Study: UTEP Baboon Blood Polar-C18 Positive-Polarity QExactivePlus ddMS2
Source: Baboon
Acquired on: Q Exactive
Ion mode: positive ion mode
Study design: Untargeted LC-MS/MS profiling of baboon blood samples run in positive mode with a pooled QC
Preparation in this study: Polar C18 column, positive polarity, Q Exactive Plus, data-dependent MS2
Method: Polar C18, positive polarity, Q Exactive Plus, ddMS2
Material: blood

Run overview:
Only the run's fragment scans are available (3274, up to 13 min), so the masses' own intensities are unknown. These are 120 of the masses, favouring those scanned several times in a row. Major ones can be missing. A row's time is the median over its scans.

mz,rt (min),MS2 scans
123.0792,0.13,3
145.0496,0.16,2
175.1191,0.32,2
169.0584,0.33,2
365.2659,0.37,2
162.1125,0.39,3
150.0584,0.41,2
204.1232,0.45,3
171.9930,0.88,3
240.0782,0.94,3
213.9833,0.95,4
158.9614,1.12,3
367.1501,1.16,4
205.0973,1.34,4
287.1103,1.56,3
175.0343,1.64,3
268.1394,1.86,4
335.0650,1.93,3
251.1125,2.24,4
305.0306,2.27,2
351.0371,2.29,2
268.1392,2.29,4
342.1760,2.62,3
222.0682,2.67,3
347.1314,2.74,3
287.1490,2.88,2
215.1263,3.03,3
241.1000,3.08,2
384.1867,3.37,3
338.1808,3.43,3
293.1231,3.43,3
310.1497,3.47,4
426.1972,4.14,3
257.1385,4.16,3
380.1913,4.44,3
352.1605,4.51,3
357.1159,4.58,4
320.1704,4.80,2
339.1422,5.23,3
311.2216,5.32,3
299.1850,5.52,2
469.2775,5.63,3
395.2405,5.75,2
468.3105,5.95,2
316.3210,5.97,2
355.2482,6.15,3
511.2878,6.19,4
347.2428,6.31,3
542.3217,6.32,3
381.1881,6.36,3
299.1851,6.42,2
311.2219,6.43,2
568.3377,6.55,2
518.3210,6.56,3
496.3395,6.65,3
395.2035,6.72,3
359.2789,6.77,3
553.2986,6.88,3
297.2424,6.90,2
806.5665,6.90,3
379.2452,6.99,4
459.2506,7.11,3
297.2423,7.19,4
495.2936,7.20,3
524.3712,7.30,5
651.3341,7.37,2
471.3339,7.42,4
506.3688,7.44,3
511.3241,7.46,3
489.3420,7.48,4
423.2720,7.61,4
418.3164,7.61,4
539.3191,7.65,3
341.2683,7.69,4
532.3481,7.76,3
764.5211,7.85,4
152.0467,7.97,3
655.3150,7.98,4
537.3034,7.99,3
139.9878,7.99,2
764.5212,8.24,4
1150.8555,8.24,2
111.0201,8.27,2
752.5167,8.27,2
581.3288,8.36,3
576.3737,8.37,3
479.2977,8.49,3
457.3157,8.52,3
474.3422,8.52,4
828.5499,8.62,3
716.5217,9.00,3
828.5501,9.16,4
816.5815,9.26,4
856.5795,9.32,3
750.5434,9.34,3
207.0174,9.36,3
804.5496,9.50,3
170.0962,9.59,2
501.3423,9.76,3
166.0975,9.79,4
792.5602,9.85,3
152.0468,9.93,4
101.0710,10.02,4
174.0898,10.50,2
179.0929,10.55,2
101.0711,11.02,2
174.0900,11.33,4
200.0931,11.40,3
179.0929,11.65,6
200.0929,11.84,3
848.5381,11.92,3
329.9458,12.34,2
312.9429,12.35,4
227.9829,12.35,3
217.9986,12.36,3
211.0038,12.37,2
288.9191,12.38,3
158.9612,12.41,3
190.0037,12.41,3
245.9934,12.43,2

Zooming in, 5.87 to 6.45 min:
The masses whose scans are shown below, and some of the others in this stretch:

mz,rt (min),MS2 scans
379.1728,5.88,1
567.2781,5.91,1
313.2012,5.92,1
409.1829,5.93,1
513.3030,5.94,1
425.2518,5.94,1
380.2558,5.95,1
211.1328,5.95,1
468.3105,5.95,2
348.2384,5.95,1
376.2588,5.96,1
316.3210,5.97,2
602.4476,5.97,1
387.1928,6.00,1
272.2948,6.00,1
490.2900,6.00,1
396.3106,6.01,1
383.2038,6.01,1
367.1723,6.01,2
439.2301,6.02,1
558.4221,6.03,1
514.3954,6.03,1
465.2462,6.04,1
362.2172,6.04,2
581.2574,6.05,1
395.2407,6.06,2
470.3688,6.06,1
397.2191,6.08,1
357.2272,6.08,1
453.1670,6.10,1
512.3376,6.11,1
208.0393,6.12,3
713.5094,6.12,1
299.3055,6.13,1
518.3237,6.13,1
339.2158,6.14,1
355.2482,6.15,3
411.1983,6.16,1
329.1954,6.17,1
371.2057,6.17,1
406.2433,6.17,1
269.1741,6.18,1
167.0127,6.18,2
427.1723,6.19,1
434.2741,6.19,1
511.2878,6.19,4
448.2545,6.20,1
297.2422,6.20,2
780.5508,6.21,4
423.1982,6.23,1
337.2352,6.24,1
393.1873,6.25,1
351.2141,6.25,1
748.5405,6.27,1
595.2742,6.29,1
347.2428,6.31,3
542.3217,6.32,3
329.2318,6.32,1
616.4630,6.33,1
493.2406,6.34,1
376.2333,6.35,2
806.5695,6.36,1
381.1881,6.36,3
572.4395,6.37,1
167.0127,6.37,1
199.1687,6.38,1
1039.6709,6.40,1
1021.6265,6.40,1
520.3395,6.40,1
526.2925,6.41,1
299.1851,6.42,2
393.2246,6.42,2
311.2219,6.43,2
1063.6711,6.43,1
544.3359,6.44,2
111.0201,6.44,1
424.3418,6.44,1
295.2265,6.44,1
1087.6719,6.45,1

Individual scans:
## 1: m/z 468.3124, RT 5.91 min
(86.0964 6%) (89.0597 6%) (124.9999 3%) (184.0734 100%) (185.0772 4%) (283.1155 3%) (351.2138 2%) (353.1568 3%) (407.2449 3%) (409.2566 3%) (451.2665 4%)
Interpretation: Fragments with one fitting formula: 89.0597 C4H9O2+, 86.0964 C5H12N+.

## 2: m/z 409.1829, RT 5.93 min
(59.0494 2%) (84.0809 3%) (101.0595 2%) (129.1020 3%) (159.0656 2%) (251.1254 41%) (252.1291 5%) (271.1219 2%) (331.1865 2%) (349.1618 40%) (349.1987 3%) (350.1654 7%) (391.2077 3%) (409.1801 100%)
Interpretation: Mass differences fit C2H4O2 to 349.1618. Fragments with one fitting formula: 129.1020 C6H13N2O+, 84.0809 C5H10N+.

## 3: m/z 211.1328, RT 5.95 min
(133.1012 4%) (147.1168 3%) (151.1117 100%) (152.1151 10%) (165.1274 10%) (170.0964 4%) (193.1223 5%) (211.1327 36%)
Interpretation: Ion formula C12H19O3+; adduct and structure open.
Peak formulas, by exact mass: 133.1012 C10H13+; 151.1117 C10H15O+; 165.1274 C11H17O+; 193.1223 C12H17O2+; 211.1327 C12H19O3+ precursor

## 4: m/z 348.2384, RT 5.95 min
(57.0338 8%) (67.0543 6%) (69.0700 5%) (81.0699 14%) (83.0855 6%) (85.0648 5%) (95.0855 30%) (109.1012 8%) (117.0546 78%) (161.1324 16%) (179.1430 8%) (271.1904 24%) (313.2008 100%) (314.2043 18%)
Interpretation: C17H34NO6+; most likely C17H30O6 as [M+NH4]+. No structure assigned.
Peak formulas, by exact mass: 57.0338 C3H5O+; 67.0543 C5H7+; 69.0700 C5H9+; 81.0699 C6H9+; 83.0855 C6H11+; 85.0648 C5H9O+; 95.0855 C7H11+; 109.1012 C8H13+; 117.0546 C5H9O3+; 161.1324 C12H17+; 179.1430 C12H19O+; 271.1904 C15H27O4+; 313.2008 C17H29O5+

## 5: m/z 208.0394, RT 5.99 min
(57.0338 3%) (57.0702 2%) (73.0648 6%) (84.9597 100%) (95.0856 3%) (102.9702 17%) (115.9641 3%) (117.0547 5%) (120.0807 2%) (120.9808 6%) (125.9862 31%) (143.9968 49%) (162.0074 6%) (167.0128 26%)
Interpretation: Reads as calcium adduct ion (CaC7H10N3O2+).

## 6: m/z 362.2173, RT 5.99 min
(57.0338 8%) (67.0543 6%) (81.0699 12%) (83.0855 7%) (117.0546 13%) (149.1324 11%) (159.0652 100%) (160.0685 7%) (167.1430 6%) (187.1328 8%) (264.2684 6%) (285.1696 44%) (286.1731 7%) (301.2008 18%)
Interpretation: Best ion formula, uncertain: C17H32NO7+.
Peak formulas, by exact mass: 57.0338 C3H5O+; 67.0543 C5H7+; 81.0699 C6H9+; 83.0855 C6H11+; 117.0546 C5H9O3+; 149.1324 C11H17+; 159.0652 C7H11O4+; 167.1430 C11H19O+; 187.1328 C10H19O3+; 285.1696 C15H25O5+; 301.2008 C16H29O5+

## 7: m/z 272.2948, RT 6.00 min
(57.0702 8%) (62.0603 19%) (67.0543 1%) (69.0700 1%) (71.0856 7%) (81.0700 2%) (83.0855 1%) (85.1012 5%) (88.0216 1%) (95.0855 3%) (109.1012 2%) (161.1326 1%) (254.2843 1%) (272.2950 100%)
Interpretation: C17H38NO+; most likely C17H37NO as [M+H]+. No structure assigned.
Peak formulas, by exact mass: 57.0702 C4H9+; 62.0603 C2H8NO+; 67.0543 C5H7+; 69.0700 C5H9+; 71.0856 C5H11+; 81.0700 C6H9+; 83.0855 C6H11+; 85.1012 C6H13+; 95.0855 C7H11+; 109.1012 C8H13+; 272.2950 C17H38NO+ precursor

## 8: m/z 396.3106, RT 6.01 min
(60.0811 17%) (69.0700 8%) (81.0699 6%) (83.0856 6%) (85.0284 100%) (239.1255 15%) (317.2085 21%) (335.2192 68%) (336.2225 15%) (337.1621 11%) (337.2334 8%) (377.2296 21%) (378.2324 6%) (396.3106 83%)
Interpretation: Best ion formula, uncertain: C23H42NO4+.

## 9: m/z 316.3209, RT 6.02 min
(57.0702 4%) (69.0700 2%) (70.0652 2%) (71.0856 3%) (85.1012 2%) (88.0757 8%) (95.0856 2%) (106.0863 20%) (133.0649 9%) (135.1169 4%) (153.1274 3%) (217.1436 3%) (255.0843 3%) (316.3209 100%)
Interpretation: Best ion formula, uncertain: C19H42NO2+.
Peak formulas, by exact mass: 57.0702 C4H9+; 69.0700 C5H9+; 70.0652 C4H8N+; 71.0856 C5H11+; 85.1012 C6H13+; 88.0757 C4H10NO+; 95.0856 C7H11+; 106.0863 C4H12NO2+; 135.1169 C10H15+; 153.1274 C10H17O+; 316.3209 C19H42NO2+ precursor

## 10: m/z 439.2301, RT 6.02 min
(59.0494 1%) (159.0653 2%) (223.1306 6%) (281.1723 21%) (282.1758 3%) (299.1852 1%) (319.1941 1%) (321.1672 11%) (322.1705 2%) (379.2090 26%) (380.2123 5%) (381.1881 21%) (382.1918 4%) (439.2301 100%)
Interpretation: Best ion formula, uncertain: C21H36NaO8+.
Peak formulas, by exact mass: 59.0494 C3H7O+; 159.0653 C7H11O4+; 223.1306 C11H20NaO3+; 281.1723 C14H26NaO4+; 299.1852 C16H27O5+; 321.1672 C16H26NaO5+; 379.2090 C19H32NaO6+; 381.1881 C18H30NaO7+; 439.2301 C21H36NaO8+ precursor

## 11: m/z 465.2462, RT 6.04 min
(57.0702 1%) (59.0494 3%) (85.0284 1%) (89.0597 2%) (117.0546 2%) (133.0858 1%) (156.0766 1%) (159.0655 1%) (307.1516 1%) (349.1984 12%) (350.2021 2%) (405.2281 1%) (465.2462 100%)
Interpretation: Best ion formula, uncertain: C23H38NaO8+.
Structure candidates for C23H38O8 [M+Na]+, most likely first: CCCCCC(O)C=CC1C(O)CC(O)C1CC=CCC(=O)OC(CO)COC(C)=O (7%); CCCCCC(O)C=CC1C(O)CC(O)C1CC=CCC(=O)OCC(CO)OC(C)=O (3%); something else (90%)
Peak formulas, by exact mass: 57.0702 C4H9+; 59.0494 C3H7O+; 85.0284 C4H5O2+; 89.0597 C4H9O2+; 117.0546 C5H9O3+; 133.0858 C6H13O3+; 159.0655 C7H11O4+; 307.1516 C15H24NaO5+; 349.1984 C18H30NaO5+; 405.2281 C23H33O6+; 465.2462 C23H38NaO8+ precursor

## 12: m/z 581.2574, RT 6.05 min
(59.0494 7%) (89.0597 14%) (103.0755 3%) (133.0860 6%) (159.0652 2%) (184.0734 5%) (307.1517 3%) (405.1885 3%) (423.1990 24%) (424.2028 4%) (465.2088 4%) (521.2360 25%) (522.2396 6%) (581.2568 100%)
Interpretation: Best ion formula, uncertain: C27H42NaO12+.
Peak formulas, by exact mass: 59.0494 C3H7O+; 89.0597 C4H9O2+; 103.0755 C5H11O2+; 133.0860 C6H13O3+; 159.0652 C7H11O4+; 307.1517 C15H24NaO5+; 405.1885 C20H30NaO7+; 423.1990 C20H32NaO8+; 465.2088 C22H34NaO9+; 521.2360 C25H38NaO10+; 581.2568 C27H42NaO12+ precursor

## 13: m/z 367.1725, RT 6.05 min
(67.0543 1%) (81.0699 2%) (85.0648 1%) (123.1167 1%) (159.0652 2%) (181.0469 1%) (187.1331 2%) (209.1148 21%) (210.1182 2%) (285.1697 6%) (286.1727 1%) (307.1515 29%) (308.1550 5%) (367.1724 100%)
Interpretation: Best ion formula, uncertain: C17H28NaO7+.
Peak formulas, by exact mass: 81.0699 C6H9+; 159.0652 C7H11O4+; 181.0469 C7H10NaO4+; 187.1331 C10H19O3+; 209.1148 C10H18NaO3+; 285.1697 C15H25O5+; 307.1515 C15H24NaO5+; 367.1724 C17H28NaO7+ precursor

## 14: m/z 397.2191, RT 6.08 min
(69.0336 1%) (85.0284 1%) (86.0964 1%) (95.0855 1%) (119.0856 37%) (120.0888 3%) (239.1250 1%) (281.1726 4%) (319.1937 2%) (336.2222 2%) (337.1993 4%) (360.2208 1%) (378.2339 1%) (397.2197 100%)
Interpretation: Best ion formula, uncertain: C19H34NaO7+.
Peak formulas, by exact mass: 85.0284 C4H5O2+; 119.0856 C9H11+; 281.1726 C14H26NaO4+; 337.1993 C17H30NaO5+; 397.2197 C19H34NaO7+ precursor

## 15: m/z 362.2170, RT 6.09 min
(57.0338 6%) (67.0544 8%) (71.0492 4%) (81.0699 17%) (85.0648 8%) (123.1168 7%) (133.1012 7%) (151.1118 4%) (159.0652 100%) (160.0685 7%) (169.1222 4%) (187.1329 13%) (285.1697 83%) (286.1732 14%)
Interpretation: Best ion formula, uncertain: C17H32NO7+.
Peak formulas, by exact mass: 57.0338 C3H5O+; 67.0544 C5H7+; 71.0492 C4H7O+; 81.0699 C6H9+; 85.0648 C5H9O+; 123.1168 C9H15+; 133.1012 C10H13+; 151.1118 C10H15O+; 159.0652 C7H11O4+; 187.1329 C10H19O3+; 285.1697 C15H25O5+

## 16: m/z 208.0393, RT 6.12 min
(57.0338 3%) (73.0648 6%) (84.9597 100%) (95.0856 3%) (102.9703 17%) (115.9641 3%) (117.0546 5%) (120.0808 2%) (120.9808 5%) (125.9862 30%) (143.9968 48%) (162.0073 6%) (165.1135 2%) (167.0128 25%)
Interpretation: Reads as calcium adduct ion (CaC7H10N3O2+).

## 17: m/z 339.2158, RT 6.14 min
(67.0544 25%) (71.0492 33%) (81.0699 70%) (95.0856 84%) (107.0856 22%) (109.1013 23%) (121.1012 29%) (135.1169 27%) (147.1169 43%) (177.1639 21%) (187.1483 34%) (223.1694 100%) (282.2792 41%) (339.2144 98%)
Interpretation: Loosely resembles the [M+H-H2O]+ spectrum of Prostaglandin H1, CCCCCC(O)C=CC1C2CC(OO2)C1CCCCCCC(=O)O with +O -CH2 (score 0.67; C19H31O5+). Tentative formulas, best first: C19H31O5+ 0.37. Mass differences fit C6H10O5 to 177.1639. Fragments with one fitting formula: 147.1169 C11H15+, 135.1169 C10H15+, 121.1012 C9H13+, 109.1013 C8H13+, 107.0856 C8H11+, 95.0856 C7H11+, 81.0699 C6H9+, 71.0492 C4H7O+, 67.0544 C5H7+.

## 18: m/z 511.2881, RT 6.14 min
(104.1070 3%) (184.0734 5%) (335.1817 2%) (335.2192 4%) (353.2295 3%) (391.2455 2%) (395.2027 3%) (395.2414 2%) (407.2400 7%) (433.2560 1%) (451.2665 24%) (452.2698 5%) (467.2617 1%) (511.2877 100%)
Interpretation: C25H44NaO9+; most likely C25H44O9 as [M+Na]+. No structure assigned. This scan alone may not settle the call.
Peak formulas, by exact mass: 335.1817 C17H28NaO5+; 335.2192 C18H32NaO4+; 353.2295 C18H34NaO5+; 391.2455 C21H36NaO5+; 395.2027 C19H32NaO7+; 407.2400 C21H36NaO6+; 433.2560 C23H38NaO6+; 451.2665 C23H40NaO7+; 467.2617 C23H40NaO8+; 511.2877 C25H44NaO9+ precursor

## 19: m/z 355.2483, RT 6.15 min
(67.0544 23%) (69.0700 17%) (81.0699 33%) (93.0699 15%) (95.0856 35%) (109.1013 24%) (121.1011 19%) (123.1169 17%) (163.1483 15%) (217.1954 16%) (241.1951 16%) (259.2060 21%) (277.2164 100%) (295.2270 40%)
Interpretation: C20H35O5+; most likely C20H34O5 as [M+H]+. No structure assigned.
Peak formulas, by exact mass: 67.0544 C5H7+; 69.0700 C5H9+; 81.0699 C6H9+; 93.0699 C7H9+; 95.0856 C7H11+; 109.1013 C8H13+; 121.1011 C9H13+; 123.1169 C9H15+; 163.1483 C12H19+; 217.1954 C16H25+; 241.1951 C18H25+; 259.2060 C18H27O+; 277.2164 C18H29O2+; 295.2270 C18H31O3+

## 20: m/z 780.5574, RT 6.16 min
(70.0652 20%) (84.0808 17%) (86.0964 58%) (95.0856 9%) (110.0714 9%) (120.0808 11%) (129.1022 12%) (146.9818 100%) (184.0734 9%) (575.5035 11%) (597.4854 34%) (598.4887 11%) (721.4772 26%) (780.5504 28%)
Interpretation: Fragments with one fitting formula: 129.1022 C6H13N2O+, 120.0808 C8H10N+, 110.0714 C5H8N3+, 95.0856 C7H11+, 86.0964 C5H12N+, 84.0808 C5H10N+, 70.0652 C4H8N+.

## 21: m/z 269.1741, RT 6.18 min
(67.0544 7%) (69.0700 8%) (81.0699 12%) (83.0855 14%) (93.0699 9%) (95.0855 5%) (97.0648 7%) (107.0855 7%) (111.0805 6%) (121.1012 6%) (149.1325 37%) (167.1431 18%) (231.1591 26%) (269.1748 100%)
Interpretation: Tentatively the lipid MG 12:1;O2 (C15H28O6, [M+H-2H2O]+).
Peak formulas, by exact mass: 67.0544 C5H7+; 69.0700 C5H9+; 81.0699 C6H9+; 83.0855 C6H11+; 93.0699 C7H9+; 95.0855 C7H11+; 97.0648 C6H9O+; 107.0855 C8H11+; 111.0805 C7H11O+; 121.1012 C9H13+; 149.1325 C11H17+; 167.1431 C11H19O+; 231.1591 C12H23O4+; 269.1748 C15H25O4+ precursor

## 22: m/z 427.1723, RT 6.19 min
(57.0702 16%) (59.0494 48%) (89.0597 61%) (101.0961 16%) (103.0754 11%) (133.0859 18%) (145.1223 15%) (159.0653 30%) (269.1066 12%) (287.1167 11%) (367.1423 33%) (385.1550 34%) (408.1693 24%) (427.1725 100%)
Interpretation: Best ion formula, uncertain: C19H32KO8+.
Peak formulas, by exact mass: 57.0702 C4H9+; 59.0494 C3H7O+; 89.0597 C4H9O2+; 101.0961 C6H13O+; 103.0754 C5H11O2+; 133.0859 C6H13O3+; 145.1223 C8H17O2+; 159.0653 C7H11O4+; 427.1725 C19H32KO8+ precursor

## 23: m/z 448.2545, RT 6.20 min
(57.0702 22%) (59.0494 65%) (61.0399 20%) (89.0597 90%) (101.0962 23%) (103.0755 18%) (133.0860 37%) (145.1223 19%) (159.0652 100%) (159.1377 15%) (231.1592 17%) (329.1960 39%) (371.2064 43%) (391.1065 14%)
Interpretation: Best ion formula, uncertain: C21H38NO9+. The call may need more than this one scan.
Peak formulas, by exact mass: 57.0702 C4H9+; 59.0494 C3H7O+; 89.0597 C4H9O2+; 101.0962 C6H13O+; 103.0755 C5H11O2+; 133.0860 C6H13O3+; 145.1223 C8H17O2+; 159.0652 C7H11O4+; 159.1377 C9H19O2+; 231.1592 C12H23O4+; 329.1960 C17H29O6+; 371.2064 C19H31O7+

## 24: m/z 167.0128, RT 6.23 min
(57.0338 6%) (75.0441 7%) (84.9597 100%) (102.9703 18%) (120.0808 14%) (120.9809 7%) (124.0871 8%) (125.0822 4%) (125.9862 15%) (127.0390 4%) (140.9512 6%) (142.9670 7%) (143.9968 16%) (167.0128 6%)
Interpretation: Reads as inorganic or metal-containing ion.

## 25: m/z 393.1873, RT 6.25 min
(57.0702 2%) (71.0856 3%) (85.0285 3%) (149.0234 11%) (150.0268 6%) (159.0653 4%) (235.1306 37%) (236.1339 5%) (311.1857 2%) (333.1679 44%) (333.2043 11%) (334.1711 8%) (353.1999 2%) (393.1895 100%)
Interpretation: Fragments with one fitting formula: 159.0653 C7H11O4+, 85.0285 C4H5O2+, 71.0856 C5H11+, 57.0702 C4H9+.

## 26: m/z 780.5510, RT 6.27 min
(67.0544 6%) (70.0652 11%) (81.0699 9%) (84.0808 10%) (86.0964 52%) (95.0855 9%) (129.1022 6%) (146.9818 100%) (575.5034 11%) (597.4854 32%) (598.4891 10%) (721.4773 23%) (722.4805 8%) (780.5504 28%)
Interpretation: C42H80NNaO8P+; most likely C42H80NO8P as [M+Na]+. No structure assigned. Class: Glycerophospholipids.
Peak formulas, by exact mass: 67.0544 C5H7+; 70.0652 C4H8N+; 81.0699 C6H9+; 84.0808 C5H10N+; 86.0964 C5H12N+; 95.0855 C7H11+; 146.9818 C2H5NaO4P+; 721.4773 C39H71NaO8P+; 780.5504 C42H80NNaO8P+ precursor

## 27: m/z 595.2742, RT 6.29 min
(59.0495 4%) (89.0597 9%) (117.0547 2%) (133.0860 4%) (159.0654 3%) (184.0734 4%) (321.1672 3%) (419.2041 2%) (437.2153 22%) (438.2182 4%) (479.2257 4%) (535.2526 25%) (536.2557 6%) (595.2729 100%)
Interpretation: Mass differences fit C2H4O2 to 535.2526. Fragments with one fitting formula: 159.0654 C7H11O4+, 133.0860 C6H13O3+, 117.0547 C5H9O3+, 89.0597 C4H9O2+, 59.0495 C3H7O+.

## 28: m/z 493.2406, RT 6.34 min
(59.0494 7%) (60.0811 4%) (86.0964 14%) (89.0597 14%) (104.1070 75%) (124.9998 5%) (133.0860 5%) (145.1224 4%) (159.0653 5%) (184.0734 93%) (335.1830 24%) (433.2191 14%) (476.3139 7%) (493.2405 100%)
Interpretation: Mass differences fit C2H4O2 to 433.2191. Fragments with one fitting formula: 159.0653 C7H11O4+, 104.1070 C5H14NO+, 89.0597 C4H9O2+, 86.0964 C5H12N+, 59.0494 C3H7O+.

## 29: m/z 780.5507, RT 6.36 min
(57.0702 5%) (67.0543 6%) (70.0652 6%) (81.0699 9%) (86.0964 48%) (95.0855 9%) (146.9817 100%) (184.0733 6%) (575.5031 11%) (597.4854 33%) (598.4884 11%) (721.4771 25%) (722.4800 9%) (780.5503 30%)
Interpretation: C42H80NNaO8P+; most likely C42H80NO8P as [M+Na]+. No structure assigned. Class: Glycerophospholipids.
Peak formulas, by exact mass: 57.0702 C4H9+; 67.0543 C5H7+; 70.0652 C4H8N+; 81.0699 C6H9+; 86.0964 C5H12N+; 95.0855 C7H11+; 146.9817 C2H5NaO4P+; 721.4771 C39H71NaO8P+; 780.5503 C42H80NNaO8P+ precursor

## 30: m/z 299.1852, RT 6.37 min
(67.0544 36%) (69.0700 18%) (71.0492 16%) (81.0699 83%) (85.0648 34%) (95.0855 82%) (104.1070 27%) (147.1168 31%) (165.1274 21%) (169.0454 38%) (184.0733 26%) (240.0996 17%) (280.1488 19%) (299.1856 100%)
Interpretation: Fragments with one fitting formula: 165.1274 C11H17O+, 147.1168 C11H15+, 104.1070 C5H14NO+, 95.0855 C7H11+, 85.0648 C5H9O+, 81.0699 C6H9+, 71.0492 C4H7O+, 69.0700 C5H9+, 67.0544 C5H7+.

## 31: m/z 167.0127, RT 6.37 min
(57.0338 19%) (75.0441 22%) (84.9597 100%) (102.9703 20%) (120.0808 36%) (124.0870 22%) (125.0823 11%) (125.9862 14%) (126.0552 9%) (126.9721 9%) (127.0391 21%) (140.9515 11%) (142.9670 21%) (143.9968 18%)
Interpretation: Reads as inorganic or metal-containing ion. This scan alone may not settle the call.

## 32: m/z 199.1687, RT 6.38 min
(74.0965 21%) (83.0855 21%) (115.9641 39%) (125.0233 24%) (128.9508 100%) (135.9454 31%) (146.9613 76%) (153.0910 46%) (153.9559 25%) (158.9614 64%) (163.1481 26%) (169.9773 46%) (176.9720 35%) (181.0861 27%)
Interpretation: Mass differences fit 2 H2O to 163.1481. Fragments with one fitting formula: 83.0855 C6H11+.

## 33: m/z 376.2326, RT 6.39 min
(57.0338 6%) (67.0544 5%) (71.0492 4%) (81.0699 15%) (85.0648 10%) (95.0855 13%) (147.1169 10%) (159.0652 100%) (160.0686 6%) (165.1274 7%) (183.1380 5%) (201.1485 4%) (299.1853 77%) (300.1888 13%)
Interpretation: Best ion formula, uncertain: C18H34NO7+.
Peak formulas, by exact mass: 57.0338 C3H5O+; 67.0544 C5H7+; 81.0699 C6H9+; 85.0648 C5H9O+; 95.0855 C7H11+; 147.1169 C11H15+; 159.0652 C7H11O4+; 165.1274 C11H17O+; 183.1380 C11H19O2+; 299.1853 C16H27O5+

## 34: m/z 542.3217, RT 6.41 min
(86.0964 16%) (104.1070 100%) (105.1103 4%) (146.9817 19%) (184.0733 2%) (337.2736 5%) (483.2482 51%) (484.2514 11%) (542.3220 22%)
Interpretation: C26H50NNaO7P+; most likely C26H50NO7P as [M+Na]+. No structure assigned.
Peak formulas, by exact mass: 86.0964 C5H12N+; 104.1070 C5H14NO+; 146.9817 C2H5NaO4P+; 337.2736 C21H37O3+; 483.2482 C23H41NaO7P+; 542.3220 C26H50NNaO7P+ precursor

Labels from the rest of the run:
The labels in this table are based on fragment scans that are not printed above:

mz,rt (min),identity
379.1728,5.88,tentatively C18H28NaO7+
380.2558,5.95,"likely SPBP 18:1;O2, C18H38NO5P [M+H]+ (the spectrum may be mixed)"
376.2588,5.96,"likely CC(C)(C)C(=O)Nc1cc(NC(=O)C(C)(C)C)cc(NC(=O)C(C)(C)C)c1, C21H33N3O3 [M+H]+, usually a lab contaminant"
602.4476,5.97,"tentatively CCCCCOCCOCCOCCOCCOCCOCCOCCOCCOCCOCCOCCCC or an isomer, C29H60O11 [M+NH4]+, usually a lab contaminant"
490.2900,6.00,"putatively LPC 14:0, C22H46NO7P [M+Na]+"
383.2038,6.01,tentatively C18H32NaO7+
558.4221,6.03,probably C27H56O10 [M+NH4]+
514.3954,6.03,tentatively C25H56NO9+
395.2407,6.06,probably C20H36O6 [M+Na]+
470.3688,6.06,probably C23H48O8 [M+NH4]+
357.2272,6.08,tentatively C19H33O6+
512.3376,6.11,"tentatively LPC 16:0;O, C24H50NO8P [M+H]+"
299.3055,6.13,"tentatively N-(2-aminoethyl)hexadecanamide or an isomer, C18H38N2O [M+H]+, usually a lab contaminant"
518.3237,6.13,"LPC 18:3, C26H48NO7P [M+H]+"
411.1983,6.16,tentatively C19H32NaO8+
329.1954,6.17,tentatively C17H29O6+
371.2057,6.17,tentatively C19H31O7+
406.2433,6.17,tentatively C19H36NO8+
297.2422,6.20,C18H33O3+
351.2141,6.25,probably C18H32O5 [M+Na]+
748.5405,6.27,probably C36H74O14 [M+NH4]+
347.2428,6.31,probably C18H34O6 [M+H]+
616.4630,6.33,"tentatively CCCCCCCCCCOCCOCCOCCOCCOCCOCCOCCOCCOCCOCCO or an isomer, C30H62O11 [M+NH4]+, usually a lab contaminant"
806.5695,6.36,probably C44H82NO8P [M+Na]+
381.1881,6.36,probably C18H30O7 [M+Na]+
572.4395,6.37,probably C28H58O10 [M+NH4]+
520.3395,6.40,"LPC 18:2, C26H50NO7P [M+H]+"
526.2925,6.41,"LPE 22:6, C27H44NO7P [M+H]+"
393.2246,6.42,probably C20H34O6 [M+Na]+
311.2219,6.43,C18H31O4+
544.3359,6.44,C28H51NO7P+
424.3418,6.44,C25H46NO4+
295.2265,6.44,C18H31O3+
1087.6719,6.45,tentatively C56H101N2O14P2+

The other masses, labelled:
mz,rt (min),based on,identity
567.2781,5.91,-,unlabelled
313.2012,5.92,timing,probably [M+H-H2O]+ of the molecule that gives 348.2384 (C17H30O6)
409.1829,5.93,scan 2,unlabelled
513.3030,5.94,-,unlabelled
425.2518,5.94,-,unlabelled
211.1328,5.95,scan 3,C12H19O3+
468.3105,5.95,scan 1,unlabelled
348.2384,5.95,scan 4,probably C17H30O6 [M+NH4]+
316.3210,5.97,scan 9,tentatively C19H42NO2+
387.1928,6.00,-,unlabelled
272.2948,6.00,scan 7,probably C17H37NO [M+H]+
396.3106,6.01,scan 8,tentatively C23H42NO4+
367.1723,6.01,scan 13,tentatively C17H28NaO7+
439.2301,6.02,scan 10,tentatively C21H36NaO8+
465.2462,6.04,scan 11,tentatively C23H38NaO8+
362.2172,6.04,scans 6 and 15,tentatively C17H32NO7+
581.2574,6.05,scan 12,tentatively C27H42NaO12+
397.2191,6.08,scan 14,tentatively C19H34NaO7+
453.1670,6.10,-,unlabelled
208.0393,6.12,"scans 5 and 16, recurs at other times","probably a calcium adduct ion (perhaps background, or a peak's tail)"
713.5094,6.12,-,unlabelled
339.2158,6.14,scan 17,unlabelled
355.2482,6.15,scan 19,probably C20H34O5 [M+H]+
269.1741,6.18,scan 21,"tentatively MG 12:1;O2, C15H28O6 [M+H-2H2O]+"
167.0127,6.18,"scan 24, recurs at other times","probably an inorganic or metal-containing ion (perhaps background, or a peak's tail)"
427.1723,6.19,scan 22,tentatively C19H32KO8+
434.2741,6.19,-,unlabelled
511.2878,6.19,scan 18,probably C25H44O9 [M+Na]+
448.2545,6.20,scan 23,tentatively C21H38NO9+
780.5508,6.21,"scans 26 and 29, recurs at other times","probably C42H80NO8P [M+Na]+ (perhaps background, or a peak's tail)"
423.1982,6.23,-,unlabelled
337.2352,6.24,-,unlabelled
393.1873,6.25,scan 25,unlabelled
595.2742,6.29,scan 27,unlabelled
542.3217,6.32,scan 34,probably C26H50NO7P [M+Na]+
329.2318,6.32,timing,probably [M+H-H2O]+ of the molecule that gives 347.2428 (C18H34O6)
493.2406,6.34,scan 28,unlabelled
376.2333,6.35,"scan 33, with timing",probably [M+NH4]+ of the molecule that gives 381.1881 (C18H30O7)
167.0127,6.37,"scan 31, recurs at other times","probably an inorganic or metal-containing ion (perhaps background, or a peak's tail)"
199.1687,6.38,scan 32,unlabelled
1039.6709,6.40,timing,probably [2M+H]+ of the molecule that gives 520.3395 (LPC 18:2)
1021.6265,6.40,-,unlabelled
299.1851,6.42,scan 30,unlabelled
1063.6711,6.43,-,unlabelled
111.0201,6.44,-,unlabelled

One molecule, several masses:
- At 5.95 min, 2 masses probably come from one molecule, C17H30O6: 348.2384 [M+NH4]+ and 313.2012 [M+H-H2O]+.
- At 6.31 min, 2 masses probably come from one molecule, C18H34O6: 347.2428 [M+H]+ and 329.2318 [M+H-H2O]+.
- At 6.36 min, 2 masses probably come from one molecule, C18H30O7: 381.1881 [M+Na]+ and 376.2333 [M+NH4]+.
- At 6.40 min, 2 masses probably come from one molecule, LPC 18:2 (C26H50NO7P): 520.3395 [M+H]+ and 1039.6709 [2M+H]+.